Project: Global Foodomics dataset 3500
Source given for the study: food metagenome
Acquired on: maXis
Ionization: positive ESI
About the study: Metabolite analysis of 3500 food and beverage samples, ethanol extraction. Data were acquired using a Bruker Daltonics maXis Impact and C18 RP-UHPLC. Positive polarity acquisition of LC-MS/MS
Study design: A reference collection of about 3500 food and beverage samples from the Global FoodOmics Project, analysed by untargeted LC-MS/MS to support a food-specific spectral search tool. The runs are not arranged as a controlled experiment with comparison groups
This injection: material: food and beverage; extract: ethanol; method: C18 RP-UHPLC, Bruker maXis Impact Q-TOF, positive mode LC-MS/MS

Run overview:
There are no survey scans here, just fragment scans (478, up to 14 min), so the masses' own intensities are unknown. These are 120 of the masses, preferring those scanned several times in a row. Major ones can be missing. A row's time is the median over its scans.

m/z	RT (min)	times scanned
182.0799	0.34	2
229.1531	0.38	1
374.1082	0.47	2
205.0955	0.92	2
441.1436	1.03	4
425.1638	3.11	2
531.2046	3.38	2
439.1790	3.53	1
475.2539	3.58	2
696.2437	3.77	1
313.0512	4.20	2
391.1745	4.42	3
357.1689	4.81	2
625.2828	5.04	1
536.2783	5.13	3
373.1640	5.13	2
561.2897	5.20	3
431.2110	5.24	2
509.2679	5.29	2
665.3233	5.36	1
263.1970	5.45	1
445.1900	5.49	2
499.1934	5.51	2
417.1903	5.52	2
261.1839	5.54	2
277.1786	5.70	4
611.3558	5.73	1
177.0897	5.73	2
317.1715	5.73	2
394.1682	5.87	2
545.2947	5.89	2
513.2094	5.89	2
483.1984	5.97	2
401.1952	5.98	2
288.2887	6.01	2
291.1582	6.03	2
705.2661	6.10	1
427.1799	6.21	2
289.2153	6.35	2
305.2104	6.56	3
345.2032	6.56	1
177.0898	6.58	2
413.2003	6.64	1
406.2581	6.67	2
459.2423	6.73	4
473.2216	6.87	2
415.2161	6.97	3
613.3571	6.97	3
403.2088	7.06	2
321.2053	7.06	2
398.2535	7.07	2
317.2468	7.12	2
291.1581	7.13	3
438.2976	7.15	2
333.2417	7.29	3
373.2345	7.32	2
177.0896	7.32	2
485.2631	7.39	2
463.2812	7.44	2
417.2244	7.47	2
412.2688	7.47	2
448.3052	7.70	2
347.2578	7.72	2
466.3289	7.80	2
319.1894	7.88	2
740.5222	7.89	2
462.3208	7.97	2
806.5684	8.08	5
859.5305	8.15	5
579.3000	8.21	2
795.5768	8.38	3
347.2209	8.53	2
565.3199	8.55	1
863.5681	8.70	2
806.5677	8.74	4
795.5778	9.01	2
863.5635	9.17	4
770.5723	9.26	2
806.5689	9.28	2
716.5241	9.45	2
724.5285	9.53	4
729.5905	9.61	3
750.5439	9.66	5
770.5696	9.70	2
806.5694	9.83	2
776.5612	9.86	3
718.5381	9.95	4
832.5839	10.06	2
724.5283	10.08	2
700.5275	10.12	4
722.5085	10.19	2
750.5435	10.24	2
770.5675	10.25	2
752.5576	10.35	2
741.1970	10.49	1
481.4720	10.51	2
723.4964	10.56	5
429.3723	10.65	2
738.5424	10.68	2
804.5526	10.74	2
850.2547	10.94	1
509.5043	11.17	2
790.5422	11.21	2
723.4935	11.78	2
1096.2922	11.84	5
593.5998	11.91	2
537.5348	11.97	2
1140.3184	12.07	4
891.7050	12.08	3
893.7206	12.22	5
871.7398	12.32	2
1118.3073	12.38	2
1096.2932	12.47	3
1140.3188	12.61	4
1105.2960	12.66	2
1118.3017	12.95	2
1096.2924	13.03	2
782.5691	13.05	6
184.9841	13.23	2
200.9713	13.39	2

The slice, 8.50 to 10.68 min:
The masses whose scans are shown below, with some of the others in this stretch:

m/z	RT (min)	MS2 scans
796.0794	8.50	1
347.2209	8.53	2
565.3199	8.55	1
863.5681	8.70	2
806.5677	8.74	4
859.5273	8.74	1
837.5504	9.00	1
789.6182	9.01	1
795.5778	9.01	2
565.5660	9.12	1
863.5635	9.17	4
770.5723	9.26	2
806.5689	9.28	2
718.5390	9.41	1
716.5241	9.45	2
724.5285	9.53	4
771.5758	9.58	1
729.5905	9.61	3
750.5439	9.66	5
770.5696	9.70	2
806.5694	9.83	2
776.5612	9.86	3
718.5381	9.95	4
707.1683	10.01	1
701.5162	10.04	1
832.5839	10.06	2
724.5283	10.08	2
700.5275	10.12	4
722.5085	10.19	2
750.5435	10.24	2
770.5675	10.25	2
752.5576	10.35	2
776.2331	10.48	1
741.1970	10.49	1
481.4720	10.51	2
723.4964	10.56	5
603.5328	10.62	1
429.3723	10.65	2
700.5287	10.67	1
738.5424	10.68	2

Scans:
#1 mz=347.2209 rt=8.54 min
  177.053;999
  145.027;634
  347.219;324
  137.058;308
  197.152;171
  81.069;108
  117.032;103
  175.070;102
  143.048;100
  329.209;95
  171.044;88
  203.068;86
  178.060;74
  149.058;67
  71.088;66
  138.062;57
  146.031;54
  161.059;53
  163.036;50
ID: Likely CCCCCCCCCC(=O)C=C(O)C=Cc1ccc(O)c(OC)c1 (C21H30O4, [M+H]+).
Candidates for C21H30O4 [M+H]+, with the chance of each: CCCCCCCCCC(=O)C=C(O)C=Cc1ccc(O)c(OC)c1 (74%); none of these (26%)
Peaks: 81.069 = C6H9+; 117.032 = C8H5O+; 137.058 = C8H9O2+; 143.048 = C10H7O+; 145.027 = C9H5O2+; 149.058 = C9H9O2+ (*C=Cc1ccc(O)c(OC)c1); 161.059 = C10H9O2+; 171.044 = C11H7O2+; 177.053 = C10H9O3+; 197.152 = C12H21O2+ (*C(O)=CC(=O)CCCCCCCCC); 203.068 = C12H11O3+; 329.209 = C21H29O3+ loss of H2O; 347.219 = precursor

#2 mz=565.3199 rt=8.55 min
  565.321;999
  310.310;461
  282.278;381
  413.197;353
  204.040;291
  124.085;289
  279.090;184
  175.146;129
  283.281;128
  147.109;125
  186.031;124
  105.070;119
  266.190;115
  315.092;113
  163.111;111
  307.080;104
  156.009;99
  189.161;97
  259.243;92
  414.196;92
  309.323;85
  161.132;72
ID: Ion formula probably C27H49O12+. This ion alone may not settle the call.

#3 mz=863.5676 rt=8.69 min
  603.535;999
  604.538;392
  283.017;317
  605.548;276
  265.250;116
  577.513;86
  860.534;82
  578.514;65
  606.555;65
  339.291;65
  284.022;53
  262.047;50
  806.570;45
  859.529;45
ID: Ion C45H84O13P+, likely [M+H]+ of C45H83O13P; structure open.
Peaks: 265.250 = C18H33O+; 283.017 = C8H12O9P+; 577.513 = C37H69O4+; 603.535 = C39H71O4+; 605.548 = C39H73O4+

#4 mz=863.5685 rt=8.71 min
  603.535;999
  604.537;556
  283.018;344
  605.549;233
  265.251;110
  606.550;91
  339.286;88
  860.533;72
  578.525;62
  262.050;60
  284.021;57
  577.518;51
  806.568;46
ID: Ion C45H84O13P+, likely [M+H]+ of C45H83O13P; structure open.
Peaks: 265.251 = C18H33O+; 283.018 = C8H12O9P+; 339.286 = C21H39O3+; 577.518 = C37H69O4+; 603.535 = C39H71O4+; 605.549 = C39H73O4+

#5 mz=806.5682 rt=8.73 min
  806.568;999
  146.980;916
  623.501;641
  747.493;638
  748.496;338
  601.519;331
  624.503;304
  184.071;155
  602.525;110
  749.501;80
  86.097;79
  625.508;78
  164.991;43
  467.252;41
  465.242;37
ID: Ion formula probably C44H82NNaO8P+. Likely class: Glycerophospholipids.
Peaks: 86.097 = C5H12N+; 146.980 = C2H5NaO4P+; 164.991 = C2H7NaO5P+; 601.519 = C39H69O4+; 747.493 = C41H73NaO8P+ loss of C3H9N; 806.568 = precursor

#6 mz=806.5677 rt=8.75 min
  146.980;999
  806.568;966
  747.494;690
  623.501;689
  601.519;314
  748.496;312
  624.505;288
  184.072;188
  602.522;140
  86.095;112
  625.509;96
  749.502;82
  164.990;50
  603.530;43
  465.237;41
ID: Ion formula probably C44H82NNaO8P+. Likely class: Glycerophospholipids.
Peaks: 86.095 = C5H12N+; 146.980 = C2H5NaO4P+; 164.990 = C2H7NaO5P+; 465.237 = C23H39NaO6P+; 601.519 = C39H69O4+; 747.494 = C41H73NaO8P+ loss of C3H9N; 806.568 = precursor

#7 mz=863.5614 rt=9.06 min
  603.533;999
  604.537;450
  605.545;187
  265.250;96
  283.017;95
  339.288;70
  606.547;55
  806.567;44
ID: Ion C45H84O13P+, likely [M+H]+ of C45H83O13P; structure open.
Peaks: 265.250 = C18H33O+; 283.017 = C8H12O9P+; 339.288 = C21H39O3+; 603.533 = C39H71O4+; 605.545 = C39H73O4+

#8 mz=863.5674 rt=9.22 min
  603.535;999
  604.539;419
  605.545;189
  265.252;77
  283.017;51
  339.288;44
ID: Ion C45H84O13P+, likely [M+H]+ of C45H83O13P; structure open.
Peaks: 265.252 = C18H33O+; 283.017 = C8H12O9P+; 339.288 = C21H39O3+; 603.535 = C39H71O4+; 605.545 = C39H73O4+

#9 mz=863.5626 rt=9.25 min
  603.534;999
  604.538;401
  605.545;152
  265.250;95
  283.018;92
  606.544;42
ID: Ion C45H84O13P+, likely [M+H]+ of C45H83O13P; structure open.
Peaks: 265.250 = C18H33O+; 283.018 = C8H12O9P+; 603.534 = C39H71O4+; 605.545 = C39H73O4+

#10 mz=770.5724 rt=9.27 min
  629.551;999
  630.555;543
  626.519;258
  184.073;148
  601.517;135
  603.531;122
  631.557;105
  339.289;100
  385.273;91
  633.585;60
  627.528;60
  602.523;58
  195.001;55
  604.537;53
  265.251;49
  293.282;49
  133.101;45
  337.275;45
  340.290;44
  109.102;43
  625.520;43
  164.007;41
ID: Composition C43H81NO8P+; not identified further. Likely class: Glycerophospholipids.
Peaks: 109.102 = C8H13+; 133.101 = C10H13+; 265.251 = C18H33O+; 293.282 = C20H37O+; 601.517 = C39H69O4+; 603.531 = C39H71O4+; 626.519 = C37H73NO4P+; 627.528 = C41H71O4+; 629.551 = C41H73O4+; 630.555 = C37H77NO4P+

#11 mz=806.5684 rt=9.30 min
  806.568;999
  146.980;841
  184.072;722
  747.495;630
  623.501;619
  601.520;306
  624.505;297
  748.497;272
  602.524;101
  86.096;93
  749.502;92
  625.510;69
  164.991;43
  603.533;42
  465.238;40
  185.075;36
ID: Composition C46H81NO8P+; not identified further. Likely class: Glycerophospholipids.
Peaks: 86.096 = C5H12N+; 184.072 = C5H15NO4P+; 465.238 = C25H38O6P+; 601.520 = C39H69O4+; 603.533 = C39H71O4+; 747.495 = C43H72O8P+ loss of C3H9N; 806.568 = precursor

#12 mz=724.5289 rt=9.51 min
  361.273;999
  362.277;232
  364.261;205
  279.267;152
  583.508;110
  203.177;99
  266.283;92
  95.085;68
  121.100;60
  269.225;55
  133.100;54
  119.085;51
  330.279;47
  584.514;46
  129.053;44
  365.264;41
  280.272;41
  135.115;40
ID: Tentatively the lipid PE O-36:5 (C41H74NO7P, [M+H]+).
Peaks: 95.085 = C7H11+; 119.085 = C9H11+; 121.100 = C9H13+; 129.053 = C6H9O3+; 133.100 = C10H13+; 135.115 = C10H15+; 203.177 = C15H23+; 266.283 = C18H36N+; 269.225 = C20H29+; 279.267 = C19H35O+; 330.279 = C22H36NO+; 583.508 = C39H67O3+

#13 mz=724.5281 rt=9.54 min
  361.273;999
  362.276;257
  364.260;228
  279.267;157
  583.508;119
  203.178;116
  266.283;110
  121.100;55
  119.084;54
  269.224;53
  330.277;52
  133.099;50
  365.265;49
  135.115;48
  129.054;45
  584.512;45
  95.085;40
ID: Tentatively the lipid PE O-36:5 (C41H74NO7P, [M+H]+).
Peaks: 95.085 = C7H11+; 119.084 = C9H11+; 121.100 = C9H13+; 129.054 = C6H9O3+; 133.099 = C10H13+; 135.115 = C10H15+; 203.178 = C15H23+; 266.283 = C18H36N+; 269.224 = C20H29+; 279.267 = C19H35O+; 330.277 = C22H36NO+; 361.273 = C23H37O3+; 583.508 = C39H67O3+

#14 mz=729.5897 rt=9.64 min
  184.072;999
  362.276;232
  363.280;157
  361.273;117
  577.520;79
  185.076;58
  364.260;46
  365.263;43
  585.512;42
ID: [M+H]+ of SM 36:2;O2, C41H81N2O6P (rule-based lipid annotation).
Peaks: 184.072 = C5H15NO4P+; 362.276 = C19H41NO3P+

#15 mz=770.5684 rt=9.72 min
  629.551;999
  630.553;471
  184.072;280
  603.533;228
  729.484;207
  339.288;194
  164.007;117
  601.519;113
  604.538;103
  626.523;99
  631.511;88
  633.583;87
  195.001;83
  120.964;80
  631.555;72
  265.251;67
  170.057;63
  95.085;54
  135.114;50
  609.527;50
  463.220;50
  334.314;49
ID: Composition C43H81NO8P+; not identified further. Likely class: Glycerophospholipids.
Peaks: 95.085 = C7H11+; 170.057 = C4H13NO4P+; 184.072 = C5H15NO4P+; 265.251 = C18H33O+; 339.288 = C21H39O3+; 601.519 = C39H69O4+; 603.533 = C39H71O4+; 626.523 = C37H73NO4P+; 629.551 = C41H73O4+; 633.583 = C41H77O4+

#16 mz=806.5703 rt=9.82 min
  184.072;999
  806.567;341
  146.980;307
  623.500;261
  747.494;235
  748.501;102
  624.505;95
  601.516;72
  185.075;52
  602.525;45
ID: Ion C46H81NO8P+, likely [M+H]+ of C46H80NO8P; structure open. Likely class: Glycerophospholipids. This scan alone may not settle the call.
Peaks: 184.072 = C5H15NO4P+; 601.516 = C39H69O4+; 747.494 = C43H72O8P+ loss of C3H9N; 806.567 = precursor

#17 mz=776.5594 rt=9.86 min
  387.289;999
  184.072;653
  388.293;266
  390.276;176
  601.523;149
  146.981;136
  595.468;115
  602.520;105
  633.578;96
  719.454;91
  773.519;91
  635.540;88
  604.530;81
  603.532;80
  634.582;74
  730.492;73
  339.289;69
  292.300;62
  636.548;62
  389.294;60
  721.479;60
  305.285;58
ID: Composition C45H79NO7P+; not identified further. Likely class: Glycerophospholipids.
Peaks: 184.072 = C5H15NO4P+; 292.300 = C20H38N+; 603.532 = C39H71O4+; 633.578 = C41H77O4+; 634.582 = C44H76NO+; 635.540 = C43H71O3+

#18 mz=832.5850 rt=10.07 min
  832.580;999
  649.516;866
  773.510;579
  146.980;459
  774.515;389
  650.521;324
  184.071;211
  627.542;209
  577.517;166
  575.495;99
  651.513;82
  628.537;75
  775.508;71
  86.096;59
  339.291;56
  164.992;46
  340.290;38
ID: Ion formula probably C46H84NNaO8P+. Likely class: Glycerophospholipids.
Peaks: 86.096 = C5H12N+; 146.980 = C2H5NaO4P+; 773.510 = C43H75NaO8P+ loss of C3H9N; 832.580 = precursor

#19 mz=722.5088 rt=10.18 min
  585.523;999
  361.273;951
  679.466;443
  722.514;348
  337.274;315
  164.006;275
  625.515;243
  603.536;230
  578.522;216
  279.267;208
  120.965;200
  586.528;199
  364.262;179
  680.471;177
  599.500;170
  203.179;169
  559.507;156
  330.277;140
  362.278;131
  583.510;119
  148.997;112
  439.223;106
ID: Ion C39H74NNaO7P+, likely [M+Na]+ of C39H74NO7P; structure open. Likely class: Glycerophospholipids.
Peaks: 148.997 = C2H7NaO4P+; 164.006 = C2H8NNaO4P+; 203.179 = C15H23+; 279.267 = C19H35O+; 364.262 = C25H34NO+; 439.223 = C21H37NaO6P+; 599.500 = C37H68NaO4+; 679.466 = C37H69NaO7P+ loss of C2H5N

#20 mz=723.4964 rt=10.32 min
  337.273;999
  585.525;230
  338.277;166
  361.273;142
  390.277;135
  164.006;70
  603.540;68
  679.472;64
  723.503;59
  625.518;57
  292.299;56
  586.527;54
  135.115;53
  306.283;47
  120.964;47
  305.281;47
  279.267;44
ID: Ion C41H72O8P+, likely [M+H]+ of C41H71O8P; structure open. Likely class: Glycerophospholipids.
Peaks: 135.115 = C10H15+; 279.267 = C19H35O+; 305.281 = C21H37O+; 337.273 = C21H37O3+; 361.273 = C23H37O3+; 585.525 = C39H69O3+; 625.518 = C41H69O4+ loss of H3PO4

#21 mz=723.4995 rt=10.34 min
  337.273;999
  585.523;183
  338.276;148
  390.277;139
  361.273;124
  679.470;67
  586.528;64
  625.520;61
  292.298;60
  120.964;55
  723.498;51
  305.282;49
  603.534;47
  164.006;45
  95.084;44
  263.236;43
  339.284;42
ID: Ion C41H72O8P+, likely [M+H]+ of C41H71O8P; structure open. Likely class: Glycerophospholipids.
Peaks: 95.084 = C7H11+; 263.236 = C18H31O+; 305.282 = C21H37O+; 337.273 = C21H37O3+; 339.284 = C21H39O3+; 361.273 = C23H37O3+; 585.523 = C39H69O3+; 603.534 = C39H71O4+; 625.520 = C41H69O4+ loss of H3PO4; 679.470 = C39H68O7P+ loss of C2H4O; 723.498 = precursor

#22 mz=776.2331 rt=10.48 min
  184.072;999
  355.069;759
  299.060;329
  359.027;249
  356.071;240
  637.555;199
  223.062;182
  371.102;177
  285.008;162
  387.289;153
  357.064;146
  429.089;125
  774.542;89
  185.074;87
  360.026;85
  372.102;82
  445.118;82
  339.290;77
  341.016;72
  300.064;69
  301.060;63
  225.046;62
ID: Reads as siloxane background ion.

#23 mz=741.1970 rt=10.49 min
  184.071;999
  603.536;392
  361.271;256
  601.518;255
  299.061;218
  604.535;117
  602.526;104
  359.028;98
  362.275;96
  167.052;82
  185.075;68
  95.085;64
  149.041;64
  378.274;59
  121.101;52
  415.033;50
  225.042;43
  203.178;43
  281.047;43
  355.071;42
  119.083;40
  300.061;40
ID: Reads as siloxane background ion. This scan alone may not settle the call.

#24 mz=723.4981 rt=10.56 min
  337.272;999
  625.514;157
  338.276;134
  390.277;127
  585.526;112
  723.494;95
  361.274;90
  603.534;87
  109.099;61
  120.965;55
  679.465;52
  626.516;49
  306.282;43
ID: Ion C41H72O8P+, likely [M+H]+ of C41H71O8P; structure open. Likely class: Glycerophospholipids.
Peaks: 109.099 = C8H13+; 337.272 = C21H37O3+; 361.274 = C23H37O3+; 603.534 = C39H71O4+; 625.514 = C41H69O4+ loss of H3PO4; 679.465 = C39H68O7P+ loss of C2H4O; 723.494 = precursor

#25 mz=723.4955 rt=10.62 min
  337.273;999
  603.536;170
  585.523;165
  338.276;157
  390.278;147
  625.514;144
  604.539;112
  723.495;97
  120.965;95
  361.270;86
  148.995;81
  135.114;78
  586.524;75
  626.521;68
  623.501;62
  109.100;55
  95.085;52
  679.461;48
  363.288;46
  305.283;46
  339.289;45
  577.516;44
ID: Ion C41H72O8P+, likely [M+H]+ of C41H71O8P; structure open. Likely class: Glycerophospholipids.
Peaks: 95.085 = C7H11+; 109.100 = C8H13+; 305.283 = C21H37O+; 337.273 = C21H37O3+; 339.289 = C21H39O3+; 361.270 = C23H37O3+; 363.288 = C23H39O3+; 577.516 = C37H69O4+; 585.523 = C39H69O3+; 603.536 = C39H71O4+; 623.501 = C41H67O4+; 625.514 = C41H69O4+ loss of H3PO4; 679.461 = C39H68O7P+ loss of C2H4O; 723.495 = precursor

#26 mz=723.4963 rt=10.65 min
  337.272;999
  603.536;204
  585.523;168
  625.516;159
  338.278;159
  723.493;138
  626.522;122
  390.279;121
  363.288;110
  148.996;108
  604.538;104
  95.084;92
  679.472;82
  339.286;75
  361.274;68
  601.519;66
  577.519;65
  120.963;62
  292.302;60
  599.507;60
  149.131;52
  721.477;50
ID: Ion C41H72O8P+, likely [M+H]+ of C41H71O8P; structure open.
Peaks: 95.084 = C7H11+; 149.131 = C11H17+; 337.272 = C21H37O3+; 339.286 = C21H39O3+; 361.274 = C23H37O3+; 363.288 = C23H39O3+; 577.519 = C37H69O4+; 585.523 = C39H69O3+; 601.519 = C39H69O4+; 625.516 = C41H69O4+ loss of H3PO4; 723.493 = precursor

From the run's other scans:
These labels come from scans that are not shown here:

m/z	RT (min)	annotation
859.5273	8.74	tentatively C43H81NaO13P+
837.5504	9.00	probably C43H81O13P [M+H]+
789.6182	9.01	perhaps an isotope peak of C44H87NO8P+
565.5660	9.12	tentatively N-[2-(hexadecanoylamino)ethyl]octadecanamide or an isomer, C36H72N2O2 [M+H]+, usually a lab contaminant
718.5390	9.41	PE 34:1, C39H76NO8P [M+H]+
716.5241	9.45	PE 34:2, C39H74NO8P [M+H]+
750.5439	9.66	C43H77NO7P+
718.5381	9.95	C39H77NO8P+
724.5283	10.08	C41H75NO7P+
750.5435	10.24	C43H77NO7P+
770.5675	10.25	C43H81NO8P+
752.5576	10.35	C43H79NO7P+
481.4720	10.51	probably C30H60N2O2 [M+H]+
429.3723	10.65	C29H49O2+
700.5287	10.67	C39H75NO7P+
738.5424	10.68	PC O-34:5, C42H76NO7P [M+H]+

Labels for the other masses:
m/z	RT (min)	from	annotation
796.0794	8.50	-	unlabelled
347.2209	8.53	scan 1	likely CCCCCCCCCC(=O)C=C(O)C=Cc1ccc(O)c(OC)c1, C21H30O4 [M+H]+
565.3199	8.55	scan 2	tentatively C27H49O12+
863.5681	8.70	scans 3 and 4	probably C45H83O13P [M+H]+
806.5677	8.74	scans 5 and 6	tentatively C44H82NNaO8P+
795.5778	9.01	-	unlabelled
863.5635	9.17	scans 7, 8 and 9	probably C45H83O13P [M+H]+
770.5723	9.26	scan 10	C43H81NO8P+
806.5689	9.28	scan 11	C46H81NO8P+
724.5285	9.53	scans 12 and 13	tentatively PE O-36:5, C41H74NO7P [M+H]+
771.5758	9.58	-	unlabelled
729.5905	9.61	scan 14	SM 36:2;O2, C41H81N2O6P [M+H]+
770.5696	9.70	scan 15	C43H81NO8P+
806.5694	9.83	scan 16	probably C46H80NO8P [M+H]+
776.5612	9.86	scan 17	C45H79NO7P+
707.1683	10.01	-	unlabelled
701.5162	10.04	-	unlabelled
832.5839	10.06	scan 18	tentatively C46H84NNaO8P+
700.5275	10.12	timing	probably [M+H]+ of the molecule that gives 722.5085 (C39H74NO7P)
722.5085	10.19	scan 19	probably C39H74NO7P [M+Na]+
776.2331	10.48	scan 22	probably a siloxane background ion
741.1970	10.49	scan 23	probably a siloxane background ion
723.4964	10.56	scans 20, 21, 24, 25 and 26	probably C41H71O8P [M+H]+
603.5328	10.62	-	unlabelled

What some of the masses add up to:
- At 10.19 min, 2 masses probably come from one molecule, C39H74NO7P: 722.5085 [M+Na]+ and 700.5275 [M+H]+.